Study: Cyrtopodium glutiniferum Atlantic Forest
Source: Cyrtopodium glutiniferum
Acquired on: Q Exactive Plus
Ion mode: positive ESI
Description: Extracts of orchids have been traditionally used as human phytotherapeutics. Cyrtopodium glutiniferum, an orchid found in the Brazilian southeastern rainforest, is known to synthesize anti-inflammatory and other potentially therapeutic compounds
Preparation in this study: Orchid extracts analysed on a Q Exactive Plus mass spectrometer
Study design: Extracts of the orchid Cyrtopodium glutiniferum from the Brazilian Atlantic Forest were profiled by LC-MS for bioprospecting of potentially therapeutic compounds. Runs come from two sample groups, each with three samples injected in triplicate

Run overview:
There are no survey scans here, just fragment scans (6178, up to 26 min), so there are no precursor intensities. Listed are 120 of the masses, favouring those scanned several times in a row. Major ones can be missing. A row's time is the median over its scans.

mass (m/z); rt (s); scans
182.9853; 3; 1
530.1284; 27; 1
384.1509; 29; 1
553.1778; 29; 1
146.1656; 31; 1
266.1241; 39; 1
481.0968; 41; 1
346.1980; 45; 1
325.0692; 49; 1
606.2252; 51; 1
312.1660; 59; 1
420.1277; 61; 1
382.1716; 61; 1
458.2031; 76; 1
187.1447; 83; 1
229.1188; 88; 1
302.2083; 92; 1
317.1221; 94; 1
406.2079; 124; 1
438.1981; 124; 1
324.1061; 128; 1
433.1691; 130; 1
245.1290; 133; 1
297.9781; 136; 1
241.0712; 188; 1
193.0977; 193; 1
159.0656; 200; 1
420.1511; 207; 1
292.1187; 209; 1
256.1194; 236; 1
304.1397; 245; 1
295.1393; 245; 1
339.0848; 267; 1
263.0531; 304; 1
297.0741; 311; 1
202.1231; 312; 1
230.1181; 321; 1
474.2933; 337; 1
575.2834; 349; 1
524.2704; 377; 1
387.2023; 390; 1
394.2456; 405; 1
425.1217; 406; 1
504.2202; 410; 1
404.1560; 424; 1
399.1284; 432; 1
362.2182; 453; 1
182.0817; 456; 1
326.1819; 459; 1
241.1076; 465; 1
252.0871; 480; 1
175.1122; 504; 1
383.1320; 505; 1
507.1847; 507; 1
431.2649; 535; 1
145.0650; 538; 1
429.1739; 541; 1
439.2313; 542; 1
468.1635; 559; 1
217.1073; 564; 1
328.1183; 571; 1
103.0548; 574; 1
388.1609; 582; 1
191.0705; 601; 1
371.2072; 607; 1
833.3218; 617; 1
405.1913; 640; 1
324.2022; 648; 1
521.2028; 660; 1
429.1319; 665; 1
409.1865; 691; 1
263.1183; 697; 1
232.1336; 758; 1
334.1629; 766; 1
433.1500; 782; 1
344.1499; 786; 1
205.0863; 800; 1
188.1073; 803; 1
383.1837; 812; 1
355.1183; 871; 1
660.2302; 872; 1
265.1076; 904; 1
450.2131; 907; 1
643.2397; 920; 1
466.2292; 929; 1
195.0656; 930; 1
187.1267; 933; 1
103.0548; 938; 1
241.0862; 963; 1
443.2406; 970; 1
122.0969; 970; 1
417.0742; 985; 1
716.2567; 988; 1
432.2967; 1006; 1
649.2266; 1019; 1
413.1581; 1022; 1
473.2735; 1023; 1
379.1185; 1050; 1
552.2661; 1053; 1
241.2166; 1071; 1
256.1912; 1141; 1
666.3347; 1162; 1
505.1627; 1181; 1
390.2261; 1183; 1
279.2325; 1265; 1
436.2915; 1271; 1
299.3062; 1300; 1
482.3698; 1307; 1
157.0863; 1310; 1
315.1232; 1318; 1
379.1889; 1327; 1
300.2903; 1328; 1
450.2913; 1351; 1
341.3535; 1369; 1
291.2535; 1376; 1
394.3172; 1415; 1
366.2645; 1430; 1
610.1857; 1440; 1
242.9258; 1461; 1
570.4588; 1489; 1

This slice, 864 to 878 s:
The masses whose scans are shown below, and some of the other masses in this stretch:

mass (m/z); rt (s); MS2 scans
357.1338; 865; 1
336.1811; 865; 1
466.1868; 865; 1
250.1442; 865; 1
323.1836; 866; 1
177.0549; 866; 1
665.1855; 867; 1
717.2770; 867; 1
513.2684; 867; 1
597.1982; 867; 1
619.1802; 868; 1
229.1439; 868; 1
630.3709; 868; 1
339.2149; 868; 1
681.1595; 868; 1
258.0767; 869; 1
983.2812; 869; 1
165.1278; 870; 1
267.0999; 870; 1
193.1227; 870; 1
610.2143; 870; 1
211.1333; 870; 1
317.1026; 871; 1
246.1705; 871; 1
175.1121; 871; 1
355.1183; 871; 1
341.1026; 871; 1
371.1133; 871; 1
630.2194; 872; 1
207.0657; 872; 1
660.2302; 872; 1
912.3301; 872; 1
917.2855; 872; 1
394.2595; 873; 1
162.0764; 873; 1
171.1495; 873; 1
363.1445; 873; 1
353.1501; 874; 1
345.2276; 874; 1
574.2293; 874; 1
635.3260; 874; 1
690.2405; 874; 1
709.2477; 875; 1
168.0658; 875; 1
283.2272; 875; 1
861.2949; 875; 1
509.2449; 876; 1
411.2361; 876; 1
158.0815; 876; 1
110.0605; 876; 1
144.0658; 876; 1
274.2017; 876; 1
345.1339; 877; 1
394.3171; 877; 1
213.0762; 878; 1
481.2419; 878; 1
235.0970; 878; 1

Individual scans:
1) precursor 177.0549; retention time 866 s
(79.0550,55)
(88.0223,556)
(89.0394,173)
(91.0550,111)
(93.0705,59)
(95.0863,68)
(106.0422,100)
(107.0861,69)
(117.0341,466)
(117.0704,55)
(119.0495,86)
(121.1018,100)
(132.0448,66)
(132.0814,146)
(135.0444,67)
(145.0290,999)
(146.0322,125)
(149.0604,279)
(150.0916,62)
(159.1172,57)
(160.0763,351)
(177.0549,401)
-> Likely formula C10H8O3 ([M+H]+, ion C10H9O3+).
Assigned peaks: 79.0550 C6H7+ loss of C4H2O3; 89.0394 C7H5+ loss of C3H4O3; 91.0550 C7H7+ loss of C3H2O3; 93.0705 C7H9+ loss of C3O3; 117.0341 C8H5O+ loss of C2H4O2; 119.0495 C8H7O+ loss of C2H2O2; 135.0444 C8H7O2+ loss of C2H2O; 145.0290 C9H5O2+ loss of CH4O; 149.0604 C9H9O2+ loss of CO; 177.0549 precursor

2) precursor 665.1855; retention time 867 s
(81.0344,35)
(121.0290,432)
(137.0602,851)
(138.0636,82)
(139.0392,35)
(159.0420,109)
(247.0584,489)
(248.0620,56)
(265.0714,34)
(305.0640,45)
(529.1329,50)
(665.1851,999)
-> Likely formula C32H34O14 ([M+Na]+, ion C32H34NaO14+).
Assigned peaks: 81.0344 C5H5O+; 121.0290 C7H5O2+; 137.0602 C8H9O2+; 139.0392 C7H7O3+; 159.0420 C8H8NaO2+; 247.0584 C11H12NaO5+; 305.0640 C13H14NaO7+; 529.1329 C24H26NaO12+ loss of C8H8O2; 665.1851 precursor

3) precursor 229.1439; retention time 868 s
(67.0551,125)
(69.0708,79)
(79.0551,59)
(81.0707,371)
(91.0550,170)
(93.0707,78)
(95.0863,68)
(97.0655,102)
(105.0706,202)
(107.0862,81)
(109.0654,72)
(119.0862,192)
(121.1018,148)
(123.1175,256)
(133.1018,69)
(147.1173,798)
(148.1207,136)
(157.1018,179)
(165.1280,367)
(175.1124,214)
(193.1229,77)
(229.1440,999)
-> Tentative: FA 12:2;O2 (C12H20O4, [M+H]+).
Assigned peaks: 67.0551 C5H7+ loss of C7H14O4; 69.0708 C5H9+ loss of C7H12O4; 79.0551 C6H7+ loss of C6H14O4; 81.0707 C6H9+ loss of C6H12O4; 91.0550 C7H7+; 93.0707 C7H9+ loss of C5H12O4; 95.0863 C7H11+ loss of C5H10O4; 97.0655 C6H9O+ loss of C6H12O3; 105.0706 C8H9+; 107.0862 C8H11+ loss of C4H10O4; 109.0654 C7H9O+ loss of C5H12O3; 119.0862 C9H11+; 121.1018 C9H13+ loss of C3H8O4; 123.1175 C9H15+ loss of C3H6O4; 133.1018 C10H13+; 147.1173 C11H15+; 157.1018 C12H13+; 165.1280 C11H17O+ loss of CH2O2 + H2O; 175.1124 C12H15O+ loss of 3 H2O; 193.1229 C12H17O2+ loss of 2 H2O; 229.1440 precursor

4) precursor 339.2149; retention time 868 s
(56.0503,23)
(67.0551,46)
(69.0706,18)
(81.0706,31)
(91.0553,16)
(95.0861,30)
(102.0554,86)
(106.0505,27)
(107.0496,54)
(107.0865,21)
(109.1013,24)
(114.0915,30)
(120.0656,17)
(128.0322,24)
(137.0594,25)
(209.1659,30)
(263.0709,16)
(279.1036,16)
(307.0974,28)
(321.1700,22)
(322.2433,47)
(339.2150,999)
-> Low-mass fragments fit 114.0915 C6H12NO+, 109.1013 C8H13+, 107.0865 C8H11+, 107.0496 C7H7O+, 106.0505 C3H8NO3+, 102.0554 C4H8NO2+, 95.0861 C7H11+, 81.0706 C6H9+, 69.0706 C5H9+, 67.0551 C5H7+. No formula scored well. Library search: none.

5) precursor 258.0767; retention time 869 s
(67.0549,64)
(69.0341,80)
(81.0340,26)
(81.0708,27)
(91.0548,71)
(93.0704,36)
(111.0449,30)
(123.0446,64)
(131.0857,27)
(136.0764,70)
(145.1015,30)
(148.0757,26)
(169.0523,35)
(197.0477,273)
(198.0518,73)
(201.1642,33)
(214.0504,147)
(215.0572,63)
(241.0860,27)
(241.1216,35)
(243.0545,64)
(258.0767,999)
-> Likely formula C14H11NO4 ([M+H]+, ion C14H12NO4+).
Assigned peaks: 67.0549 C5H7+ loss of C9H5NO4; 69.0341 C4H5O+ loss of C10H7NO3; 81.0340 C5H5O+ loss of C9H7NO3; 91.0548 C7H7+ loss of C7H5NO4; 111.0449 C6H7O2+ loss of C8H5NO2; 123.0446 C7H7O2+ loss of C7H5NO2; 169.0523 C11H7NO+•; 197.0477 C12H7NO2+•; 214.0504 C12H8NO3+ loss of C2H4O; 243.0545 C13H9NO4+•; 258.0767 precursor

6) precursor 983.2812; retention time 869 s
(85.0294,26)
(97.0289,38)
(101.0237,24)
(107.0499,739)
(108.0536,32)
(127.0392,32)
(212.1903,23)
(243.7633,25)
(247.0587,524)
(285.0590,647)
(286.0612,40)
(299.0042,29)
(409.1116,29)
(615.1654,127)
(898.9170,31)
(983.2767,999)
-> Low-mass fragments fit 107.0499 C7H7O+, 97.0289 C5H5O2+. No formula scored well. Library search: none.

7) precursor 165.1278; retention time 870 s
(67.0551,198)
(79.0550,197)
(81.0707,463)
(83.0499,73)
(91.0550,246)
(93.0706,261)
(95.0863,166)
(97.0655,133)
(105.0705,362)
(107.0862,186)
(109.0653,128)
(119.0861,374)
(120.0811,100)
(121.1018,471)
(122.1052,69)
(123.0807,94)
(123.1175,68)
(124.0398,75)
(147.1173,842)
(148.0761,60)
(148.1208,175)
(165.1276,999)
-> Level 4: C11H17O+.
Assigned peaks: 67.0551 C5H7+ loss of C6H10O; 79.0550 C6H7+ loss of C5H10O; 81.0707 C6H9+ loss of C5H8O; 83.0499 C5H7O+ loss of C6H10; 91.0550 C7H7+ loss of C4H10O; 93.0706 C7H9+ loss of C4H8O; 95.0863 C7H11+ loss of C4H6O; 97.0655 C6H9O+ loss of C5H8; 105.0705 C8H9+ loss of C3H8O; 107.0862 C8H11+ loss of C3H6O; 109.0653 C7H9O+ loss of C4H8; 119.0861 C9H11+ loss of C2H6O; 121.1018 C9H13+ loss of C2H4O; 123.0807 C8H11O+ loss of C3H6; 123.1175 C9H15+ loss of C2H2O; 147.1173 C11H15+ loss of H2O; 165.1276 precursor

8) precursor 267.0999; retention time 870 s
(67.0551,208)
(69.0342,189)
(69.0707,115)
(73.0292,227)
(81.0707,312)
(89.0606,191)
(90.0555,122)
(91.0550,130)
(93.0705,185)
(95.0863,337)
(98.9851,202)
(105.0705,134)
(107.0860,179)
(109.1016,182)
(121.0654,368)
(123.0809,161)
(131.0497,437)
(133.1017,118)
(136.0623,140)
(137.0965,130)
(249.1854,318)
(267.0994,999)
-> Elutes with scan 3, and the two masses fit one molecule, C12H20O4, as [M+H]+ there and [M+K]+ here. A weak lead: FA 12:2;O2, C12H20O4, [M+K]+. Another ion of the same compound would help confirm this.
Assigned peaks: 67.0551 C5H7+; 69.0342 C4H5O+ loss of C8H15KO3; 69.0707 C5H9+ loss of C7H11KO4; 73.0292 C3H5O2+ loss of C9H15KO2; 81.0707 C6H9+ loss of C6H11KO4; 89.0606 C4H9O2+ loss of C8H11KO2; 91.0550 C7H7+; 93.0705 C7H9+ loss of C5H11KO4; 95.0863 C7H11+ loss of C5H9KO4; 98.9851 C2H4KO2+ loss of C10H16O2; 105.0705 C8H9+; 107.0860 C8H11+ loss of C4H9KO4; 109.1016 C8H13+ loss of C4H7KO4; 121.0654 C8H9O+; 123.0809 C8H11O+ loss of C4H9KO3; 131.0497 C9H7O+; 133.1017 C10H13+; 137.0965 C9H13O+ loss of C3H7KO3; 267.0994 precursor

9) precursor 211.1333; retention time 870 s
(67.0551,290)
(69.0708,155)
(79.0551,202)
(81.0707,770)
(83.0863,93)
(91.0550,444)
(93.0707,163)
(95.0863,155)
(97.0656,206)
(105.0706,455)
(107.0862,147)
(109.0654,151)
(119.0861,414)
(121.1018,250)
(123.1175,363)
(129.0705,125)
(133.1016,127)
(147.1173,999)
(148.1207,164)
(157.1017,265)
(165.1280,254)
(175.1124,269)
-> Elutes with scan 3, and together they fit one molecule, C12H20O4, as [M+H]+ there and [M+H-H2O]+ here. A weak lead: FA 12:2;O2, C12H20O4, [M+H-H2O]+.
Assigned peaks: 67.0551 C5H7+ loss of C7H12O3; 69.0708 C5H9+ loss of C7H10O3; 79.0551 C6H7+ loss of C6H12O3; 81.0707 C6H9+ loss of C6H10O3; 83.0863 C6H11+ loss of C6H8O3; 91.0550 C7H7+ loss of C5H12O3; 93.0707 C7H9+ loss of C5H10O3; 95.0863 C7H11+ loss of C5H8O3; 97.0656 C6H9O+ loss of C6H10O2; 105.0706 C8H9+ loss of C4H10O3; 107.0862 C8H11+ loss of C4H8O3; 109.0654 C7H9O+ loss of C5H10O2; 119.0861 C9H11+ loss of C3H8O3; 121.1018 C9H13+ loss of C3H6O3; 123.1175 C9H15+ loss of C3H4O3; 129.0705 C10H9+; 133.1016 C10H13+ loss of C2H6O3; 147.1173 C11H15+ loss of CH2O2 + H2O; 157.1017 C12H13+ loss of 3 H2O; 165.1280 C11H17O+ loss of CH2O2; 175.1124 C12H15O+ loss of 2 H2O

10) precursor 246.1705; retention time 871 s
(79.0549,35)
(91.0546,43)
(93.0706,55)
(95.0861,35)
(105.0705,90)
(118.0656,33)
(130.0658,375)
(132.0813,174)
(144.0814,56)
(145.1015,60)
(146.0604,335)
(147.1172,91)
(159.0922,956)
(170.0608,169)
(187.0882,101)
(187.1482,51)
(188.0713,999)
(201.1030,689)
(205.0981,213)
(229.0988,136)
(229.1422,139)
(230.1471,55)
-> Appears at about the same time as scan 3, and together they fit one molecule, C12H20O4, as [M+H]+ there and [M+NH4]+ here. The ion is then C12H24NO4+.

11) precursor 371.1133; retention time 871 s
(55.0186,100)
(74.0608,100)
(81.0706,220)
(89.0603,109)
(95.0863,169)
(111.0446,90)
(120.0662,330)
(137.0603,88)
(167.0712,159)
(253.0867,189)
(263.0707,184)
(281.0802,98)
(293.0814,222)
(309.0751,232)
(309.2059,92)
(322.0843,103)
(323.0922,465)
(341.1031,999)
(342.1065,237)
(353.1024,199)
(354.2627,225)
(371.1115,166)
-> Likely formula C20H18O7 ([M+H]+, ion C20H19O7+).
Assigned peaks: 55.0186 C3H3O+; 81.0706 C6H9+; 89.0603 C4H9O2+; 95.0863 C7H11+; 111.0446 C6H7O2+; 137.0603 C8H9O2+; 167.0712 C9H11O3+; 253.0867 C16H13O3+ loss of C4H6O4; 263.0707 C17H11O3+ loss of C3H8O4; 323.0922 C19H15O5+ loss of CH4O2; 341.1031 C19H17O6+ loss of CH2O; 371.1115 precursor

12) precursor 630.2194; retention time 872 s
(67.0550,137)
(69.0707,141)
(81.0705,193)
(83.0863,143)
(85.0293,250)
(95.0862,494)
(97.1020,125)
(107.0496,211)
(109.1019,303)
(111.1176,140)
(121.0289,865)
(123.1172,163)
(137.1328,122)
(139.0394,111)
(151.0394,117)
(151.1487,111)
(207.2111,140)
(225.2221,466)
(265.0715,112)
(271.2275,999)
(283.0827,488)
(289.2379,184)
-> Likely formula C31H32O13 ([M+NH4]+, ion C31H36NO13+). This scan alone may not settle the call.
Assigned peaks: 67.0550 C5H7+; 69.0707 C5H9+; 81.0705 C6H9+; 83.0863 C6H11+; 85.0293 C4H5O2+; 95.0862 C7H11+; 97.1020 C7H13+; 107.0496 C7H7O+; 109.1019 C8H13+; 111.1176 C8H15+; 121.0289 C7H5O2+; 123.1172 C9H15+; 137.1328 C10H17+; 139.0394 C7H7O3+; 151.0394 C8H7O3+; 151.1487 C11H19+; 207.2111 C15H27+; 265.0715 C13H13O6+; 283.0827 C13H15O7+

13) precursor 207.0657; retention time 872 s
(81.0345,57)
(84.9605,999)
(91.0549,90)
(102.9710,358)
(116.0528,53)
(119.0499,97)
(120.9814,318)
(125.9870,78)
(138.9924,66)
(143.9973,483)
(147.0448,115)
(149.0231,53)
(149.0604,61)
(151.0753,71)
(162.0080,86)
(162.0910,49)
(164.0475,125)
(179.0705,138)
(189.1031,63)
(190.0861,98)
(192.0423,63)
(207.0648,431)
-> Composition C11H11O4+; not identified further. Some main peaks are unassigned, so the spectrum may be mixed.

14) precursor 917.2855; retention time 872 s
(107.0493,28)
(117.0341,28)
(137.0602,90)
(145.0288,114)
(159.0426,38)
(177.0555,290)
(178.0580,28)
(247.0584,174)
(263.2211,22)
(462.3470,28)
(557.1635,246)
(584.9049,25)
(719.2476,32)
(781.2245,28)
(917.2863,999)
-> Likely formula C45H50O19 ([M+Na]+, ion C45H50NaO19+). Another ion of the same compound would help confirm this.
Assigned peaks: 107.0493 C7H7O+; 117.0341 C8H5O+; 137.0602 C8H9O2+; 145.0288 C9H5O2+; 159.0426 C8H8NaO2+; 177.0555 C10H9O3+; 247.0584 C11H12NaO5+; 917.2863 precursor

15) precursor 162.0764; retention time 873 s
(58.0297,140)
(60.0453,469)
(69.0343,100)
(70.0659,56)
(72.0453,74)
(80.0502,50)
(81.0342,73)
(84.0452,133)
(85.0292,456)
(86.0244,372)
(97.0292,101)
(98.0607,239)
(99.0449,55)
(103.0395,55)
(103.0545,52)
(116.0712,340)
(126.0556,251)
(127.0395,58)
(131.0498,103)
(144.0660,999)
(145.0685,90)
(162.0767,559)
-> Composition C6H12NO4+; not identified further.
Assigned peaks: 58.0297 C2H4NO+ loss of C4H8O3; 60.0453 C2H6NO+ loss of C4H6O3; 69.0343 C4H5O+ loss of C2H7NO3; 70.0659 C4H8N+ loss of C2H4O4; 72.0453 C3H6NO+ loss of C3H6O3; 80.0502 C5H6N+; 81.0342 C5H5O+; 84.0452 C4H6NO+ loss of C2H6O3; 85.0292 C4H5O2+ loss of C2H7NO2; 86.0244 C3H4NO2+ loss of C3H8O2; 97.0292 C5H5O2+; 98.0607 C5H8NO+ loss of CH2O2 + H2O; 99.0449 C5H7O2+ loss of CH5NO2; 103.0395 C4H7O3+ loss of C2H5NO; 116.0712 C5H10NO2+ loss of CH2O2; 126.0556 C6H8NO2+ loss of 2 H2O; 127.0395 C6H7O3+ loss of H2O + NH3; 144.0660 C6H10NO3+ loss of H2O; 162.0767 precursor
Possible structures (probability): 2-amino-3,4,5,6-tetrahydroxyhexanal, NC(C=O)C(O)C(O)C(O)CO as [M+H-H2O]+, p=0.11; Glucosamine, NC1C(O)OC(CO)C(O)C1O as [M+H-H2O]+, p=0.05; 3-amino-2,3-dideoxy-scyllo-inosose, NC1CC(=O)C(O)C(O)C1O as [M+H]+, p=0.03; not listed, p=0.81

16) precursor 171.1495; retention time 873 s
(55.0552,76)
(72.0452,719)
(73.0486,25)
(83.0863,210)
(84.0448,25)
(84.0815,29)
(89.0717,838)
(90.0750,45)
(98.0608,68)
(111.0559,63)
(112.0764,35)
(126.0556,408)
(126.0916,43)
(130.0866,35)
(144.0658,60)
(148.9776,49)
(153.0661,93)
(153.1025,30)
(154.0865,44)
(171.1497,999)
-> Likely formula C9H18N2O ([M+H]+, ion C9H19N2O+).
Assigned peaks: 55.0552 C4H7+ loss of C5H12N2O; 72.0452 C3H6NO+ loss of C6H13N; 83.0863 C6H11+ loss of C3H8N2O; 89.0717 C3H9N2O+ loss of C6H10; 98.0608 C5H8NO+ loss of C4H11N; 112.0764 C6H10NO+ loss of C3H9N; 126.0916 C7H12NO+ loss of C2H7N; 171.1497 precursor
Possible structures for C9H18N2O [M+H]+ (probability): 3-Cyclohexyl-1,1-dimethylurea, CN(C)C(=O)NC1CCCCC1, p=0.20; not listed, p=0.80

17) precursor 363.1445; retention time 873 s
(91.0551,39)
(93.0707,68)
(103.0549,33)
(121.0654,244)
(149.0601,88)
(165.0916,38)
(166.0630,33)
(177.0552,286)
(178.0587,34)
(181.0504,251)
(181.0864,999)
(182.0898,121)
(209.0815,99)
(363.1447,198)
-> Tentatively 1,2-bis(4-hydroxy-3,5-dimethoxyphenyl)propan-1-one, COc1cc(C(=O)C(C)c2cc(OC)c(O)c(OC)c2)cc(OC)c1O (C19H22O7, [M+H]+).
Assigned peaks: 93.0707 C7H9+; 121.0654 C8H9O+; 149.0601 C9H9O2+; 177.0552 C10H9O3+ loss of C9H14O4; 181.0504 C9H9O4+ loss of C10H14O3; 181.0864 C10H13O3+ loss of C9H10O4; 209.0815 C11H13O4+ loss of C8H10O3; 363.1447 precursor
Possible structures for C19H22O7 [M+H]+ (probability): 1,2-bis(4-hydroxy-3,5-dimethoxyphenyl)propan-1-one, COc1cc(C(=O)C(C)c2cc(OC)c(O)c(OC)c2)cc(OC)c1O, p=0.63; not listed, p=0.37

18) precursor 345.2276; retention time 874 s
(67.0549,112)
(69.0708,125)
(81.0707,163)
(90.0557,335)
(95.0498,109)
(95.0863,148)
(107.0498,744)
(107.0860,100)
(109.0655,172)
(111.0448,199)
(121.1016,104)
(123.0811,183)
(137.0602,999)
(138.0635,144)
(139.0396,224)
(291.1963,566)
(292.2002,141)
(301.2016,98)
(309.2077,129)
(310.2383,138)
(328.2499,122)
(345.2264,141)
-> Likely formula C18H32O6 ([M+H]+, ion C18H33O6+).
Assigned peaks: 67.0549 C5H7+; 69.0708 C5H9+; 81.0707 C6H9+; 95.0498 C6H7O+; 95.0863 C7H11+; 107.0498 C7H7O+; 107.0860 C8H11+; 109.0655 C7H9O+; 111.0448 C6H7O2+; 121.1016 C9H13+; 123.0811 C8H11O+; 137.0602 C8H9O2+; 139.0396 C7H7O3+; 291.1963 C18H27O3+ loss of 3 H2O; 309.2077 C18H29O4+ loss of 2 H2O; 345.2264 precursor
Possible structures for C18H32O6 [M+H]+ (probability): FA 18:2+4O, CCC(O)C1CC(O)C(C=CC(O)CCCCCCCC(=O)O)O1, p=0.06; delta14-10-PhytoF, CCC(O)C=CC1OC(C(O)CCCCCCCC(=O)O)CC1O, p=0.05; delta14-9-PhytoF, CCC(O)C=CC(O)C1CC(O)C(CCCCCCCC(=O)O)O1, p=0.04; not listed, p=0.85

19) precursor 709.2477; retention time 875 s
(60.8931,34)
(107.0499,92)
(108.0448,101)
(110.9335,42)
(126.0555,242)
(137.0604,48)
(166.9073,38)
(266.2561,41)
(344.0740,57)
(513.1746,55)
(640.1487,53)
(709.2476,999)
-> Low-mass fragments fit 137.0604 C8H9O2+, 126.0555 C6H8NO2+, 108.0448 C6H6NO+, 107.0499 C7H7O+. No formula scored well. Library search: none.

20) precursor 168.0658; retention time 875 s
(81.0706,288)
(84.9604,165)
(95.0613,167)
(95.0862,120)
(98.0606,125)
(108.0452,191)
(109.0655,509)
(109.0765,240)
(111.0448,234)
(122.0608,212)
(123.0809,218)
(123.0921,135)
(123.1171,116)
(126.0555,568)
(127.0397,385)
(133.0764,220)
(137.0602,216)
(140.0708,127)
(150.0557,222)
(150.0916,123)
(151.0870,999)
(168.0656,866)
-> Composition C8H10NO3+; not identified further.
Assigned peaks: 81.0706 C6H9+ loss of C2HNO3; 98.0606 C5H8NO+ loss of C3H2O2; 108.0452 C6H6NO+ loss of C2H4O2; 109.0655 C7H9O+ loss of CHNO2; 111.0448 C6H7O2+ loss of C2H3NO; 122.0608 C7H8NO+ loss of CH2O2; 126.0555 C6H8NO2+ loss of C2H2O; 127.0397 C6H7O3+ loss of C2H3N; 140.0708 C7H10NO2+ loss of CO; 150.0557 C8H8NO2+ loss of H2O; 168.0656 precursor

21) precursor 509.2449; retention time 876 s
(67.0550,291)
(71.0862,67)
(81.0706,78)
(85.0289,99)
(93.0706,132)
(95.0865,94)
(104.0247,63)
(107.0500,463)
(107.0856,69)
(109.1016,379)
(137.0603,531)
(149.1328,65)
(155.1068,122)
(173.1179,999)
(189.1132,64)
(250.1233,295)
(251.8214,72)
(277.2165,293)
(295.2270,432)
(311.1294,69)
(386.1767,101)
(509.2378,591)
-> Low-mass fragments fit 173.1179 C9H17O3+, 149.1328 C11H17+, 109.1016 C8H13+, 107.0500 C7H7O+, 95.0865 C7H11+, 93.0706 C7H9+, 85.0289 C4H5O2+, 81.0706 C6H9+, 71.0862 C5H11+, 67.0550 C5H7+. No formula scored well. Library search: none.

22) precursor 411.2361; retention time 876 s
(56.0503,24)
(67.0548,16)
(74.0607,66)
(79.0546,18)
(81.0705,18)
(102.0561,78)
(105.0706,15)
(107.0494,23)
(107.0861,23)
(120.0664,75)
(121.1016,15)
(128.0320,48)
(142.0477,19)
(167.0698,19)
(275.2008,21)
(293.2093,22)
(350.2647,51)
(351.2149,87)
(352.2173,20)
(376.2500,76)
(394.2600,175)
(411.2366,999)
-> Likely formula C20H36O7 ([M+Na]+, ion C20H36NaO7+).

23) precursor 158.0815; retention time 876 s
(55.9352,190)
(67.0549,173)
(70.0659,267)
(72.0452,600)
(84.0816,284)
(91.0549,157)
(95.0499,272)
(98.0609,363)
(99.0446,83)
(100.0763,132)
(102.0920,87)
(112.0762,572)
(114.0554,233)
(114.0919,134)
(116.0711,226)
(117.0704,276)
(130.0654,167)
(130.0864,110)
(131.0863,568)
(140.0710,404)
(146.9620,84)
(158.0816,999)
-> Likely formula C7H11NO3 ([M+H]+, ion C7H12NO3+).
Assigned peaks: 67.0549 C5H7+ loss of C2H5NO3; 70.0659 C4H8N+ loss of C3H4O3; 72.0452 C3H6NO+ loss of C4H6O2; 84.0816 C5H10N+ loss of C2H2O3; 95.0499 C6H7O+ loss of CH5NO2; 98.0609 C5H8NO+ loss of C2H4O2; 99.0446 C5H7O2+ loss of C2H5NO; 100.0763 C5H10NO+ loss of C2H2O2; 102.0920 C5H12NO+ loss of C2O2; 112.0762 C6H10NO+ loss of CH2O2; 114.0554 C5H8NO2+ loss of C2H4O; 114.0919 C6H12NO+ loss of CO2; 116.0711 C5H10NO2+ loss of C2H2O; 130.0864 C6H12NO2+ loss of CO; 140.0710 C7H10NO2+ loss of H2O; 158.0816 precursor

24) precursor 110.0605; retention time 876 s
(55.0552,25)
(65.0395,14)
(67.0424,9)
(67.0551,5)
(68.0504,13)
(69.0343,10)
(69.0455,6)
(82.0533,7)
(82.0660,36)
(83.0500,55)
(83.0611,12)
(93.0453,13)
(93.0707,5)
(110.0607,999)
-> Composition C6H8NO+; not identified further.
Assigned peaks: 55.0552 C4H7+ loss of C2HNO; 65.0395 C5H5+ loss of CH3NO; 67.0551 C5H7+ loss of HNCO; 68.0504 C4H6N+ loss of C2H2O; 69.0343 C4H5O+ loss of C2H3N; 82.0660 C5H8N+ loss of CO; 83.0500 C5H7O+ loss of HCN; 110.0607 precursor

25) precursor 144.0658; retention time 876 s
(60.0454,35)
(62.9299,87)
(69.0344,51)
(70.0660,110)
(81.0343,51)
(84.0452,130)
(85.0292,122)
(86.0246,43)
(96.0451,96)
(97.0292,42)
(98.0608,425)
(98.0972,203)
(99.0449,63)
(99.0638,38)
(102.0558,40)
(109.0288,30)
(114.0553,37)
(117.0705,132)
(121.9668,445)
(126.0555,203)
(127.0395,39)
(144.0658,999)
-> Composition C6H10NO3+; not identified further.
Assigned peaks: 60.0454 C2H6NO+ loss of C4H4O2; 69.0344 C4H5O+ loss of C2H5NO2; 70.0660 C4H8N+ loss of C2H2O3; 81.0343 C5H5O+ loss of CH5NO2; 84.0452 C4H6NO+ loss of C2H4O2; 85.0292 C4H5O2+ loss of C2H5NO; 86.0246 C3H4NO2+ loss of C3H6O; 96.0451 C5H6NO+ loss of CH4O2; 97.0292 C5H5O2+ loss of CH5NO; 98.0608 C5H8NO+ loss of CH2O2; 99.0449 C5H7O2+ loss of CH3NO; 102.0558 C4H8NO2+ loss of C2H2O; 109.0288 C6H5O2+ loss of H2O + NH3; 114.0553 C5H8NO2+ loss of CH2O; 126.0555 C6H8NO2+ loss of H2O; 127.0395 C6H7O3+ loss of NH3; 144.0658 precursor

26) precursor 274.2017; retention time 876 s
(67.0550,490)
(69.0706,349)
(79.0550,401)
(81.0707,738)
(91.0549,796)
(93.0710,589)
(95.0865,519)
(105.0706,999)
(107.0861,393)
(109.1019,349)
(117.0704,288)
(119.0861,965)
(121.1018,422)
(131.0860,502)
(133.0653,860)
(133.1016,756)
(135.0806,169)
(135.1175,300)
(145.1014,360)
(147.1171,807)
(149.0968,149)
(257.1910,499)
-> Ion formula probably C14H28NO4+.
Assigned peaks: 67.0550 C5H7+; 69.0706 C5H9+; 79.0550 C6H7+; 81.0707 C6H9+ loss of C8H19NO4; 91.0549 C7H7+; 93.0710 C7H9+; 95.0865 C7H11+ loss of C7H17NO4; 105.0706 C8H9+; 107.0861 C8H11+; 109.1019 C8H13+ loss of C6H15NO4; 117.0704 C9H9+; 119.0861 C9H11+; 121.1018 C9H13+; 131.0860 C10H11+; 133.0653 C9H9O+; 133.1016 C10H13+; 135.0806 C9H11O+; 135.1175 C10H15+; 145.1014 C11H13+; 147.1171 C11H15+; 149.0968 C10H13O+

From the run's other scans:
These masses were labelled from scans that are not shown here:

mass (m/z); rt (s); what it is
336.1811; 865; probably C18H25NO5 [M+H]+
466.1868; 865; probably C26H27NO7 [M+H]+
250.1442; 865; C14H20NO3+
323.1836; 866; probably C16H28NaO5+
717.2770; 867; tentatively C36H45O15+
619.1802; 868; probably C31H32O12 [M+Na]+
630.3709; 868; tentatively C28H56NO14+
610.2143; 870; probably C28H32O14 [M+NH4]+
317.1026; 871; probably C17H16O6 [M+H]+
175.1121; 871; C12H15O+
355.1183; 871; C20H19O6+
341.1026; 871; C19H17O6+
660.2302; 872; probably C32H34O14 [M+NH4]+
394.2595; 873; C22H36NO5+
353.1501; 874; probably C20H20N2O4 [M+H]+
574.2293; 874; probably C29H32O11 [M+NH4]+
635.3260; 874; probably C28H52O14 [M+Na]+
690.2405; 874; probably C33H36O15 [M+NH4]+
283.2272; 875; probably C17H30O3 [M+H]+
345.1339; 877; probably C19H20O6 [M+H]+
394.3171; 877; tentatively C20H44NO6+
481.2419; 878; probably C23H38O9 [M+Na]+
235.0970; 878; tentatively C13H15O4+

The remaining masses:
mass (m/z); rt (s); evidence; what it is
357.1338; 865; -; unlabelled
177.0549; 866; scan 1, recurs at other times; probably C10H8O3 [M+H]+ (perhaps background, or a peak's tail)
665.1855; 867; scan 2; probably C32H34O14 [M+Na]+
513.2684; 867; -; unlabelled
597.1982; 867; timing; probably [M+H]+ of the molecule that gives 619.1802 (C31H32O12)
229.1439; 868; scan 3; tentatively FA 12:2;O2 or an isomer, C12H20O4 [M+H]+
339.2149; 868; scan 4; unlabelled
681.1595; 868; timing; probably [M+K]+ of the molecule that gives 665.1855 (C32H34O14)
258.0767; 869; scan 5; probably C14H11NO4 [M+H]+
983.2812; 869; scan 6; unlabelled
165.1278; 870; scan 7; C11H17O+
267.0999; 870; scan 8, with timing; probably [M+K]+ of the molecule that gives 229.1439 (tentatively FA 12:2;O2 or an isomer)
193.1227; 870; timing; probably [M+H-2H2O]+ of the molecule that gives 229.1439 (tentatively FA 12:2;O2 or an isomer)
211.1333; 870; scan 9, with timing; probably [M+H-H2O]+ of the molecule that gives 229.1439 (tentatively FA 12:2;O2 or an isomer)
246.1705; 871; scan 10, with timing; probably [M+NH4]+ of the molecule that gives 229.1439 (tentatively FA 12:2;O2 or an isomer)
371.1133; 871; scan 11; probably C20H18O7 [M+H]+
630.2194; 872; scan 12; probably C31H32O13 [M+NH4]+
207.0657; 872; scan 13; probably C11H11O4+ (the spectrum may be mixed)
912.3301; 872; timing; probably [M+NH4]+ of the molecule that gives 917.2855 (C45H50O19)
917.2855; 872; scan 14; probably C45H50O19 [M+Na]+
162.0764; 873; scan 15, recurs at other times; C6H12NO4+ (perhaps background, or a peak's tail)
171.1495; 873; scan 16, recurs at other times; probably C9H18N2O [M+H]+ (perhaps background, or a peak's tail)
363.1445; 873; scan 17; tentatively 1,2-bis(4-hydroxy-3,5-dimethoxyphenyl)propan-1-one, C19H22O7 [M+H]+
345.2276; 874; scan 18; probably C18H32O6 [M+H]+
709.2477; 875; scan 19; unlabelled
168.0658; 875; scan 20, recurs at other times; C8H10NO3+ (perhaps background, or a peak's tail)
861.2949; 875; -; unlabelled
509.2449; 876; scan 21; unlabelled
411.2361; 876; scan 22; probably C20H36O7 [M+Na]+
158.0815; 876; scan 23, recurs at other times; probably C7H11NO3 [M+H]+ (perhaps background, or a peak's tail)
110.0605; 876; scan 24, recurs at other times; C6H8NO+ (perhaps background, or a peak's tail)
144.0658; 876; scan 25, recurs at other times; C6H10NO3+ (perhaps background, or a peak's tail)
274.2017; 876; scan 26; tentatively C14H28NO4+
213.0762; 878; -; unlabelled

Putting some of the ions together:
- At 867 s, 2 masses probably come from one molecule, C32H34O14: 665.1855 [M+Na]+ and 681.1595 [M+K]+.
- At 868 s, 2 masses probably come from one molecule, C31H32O12: 619.1802 [M+Na]+ and 597.1982 [M+H]+.
- At 868 s, 5 masses probably come from one molecule, tentatively FA 12:2;O2 or an isomer (C12H20O4): 229.1439 [M+H]+, 246.1705 [M+NH4]+, 267.0999 [M+K]+, 211.1333 [M+H-H2O]+ and 193.1227 [M+H-2H2O]+.
- At 872 s, 2 masses probably come from one molecule, C45H50O19: 917.2855 [M+Na]+ and 912.3301 [M+NH4]+.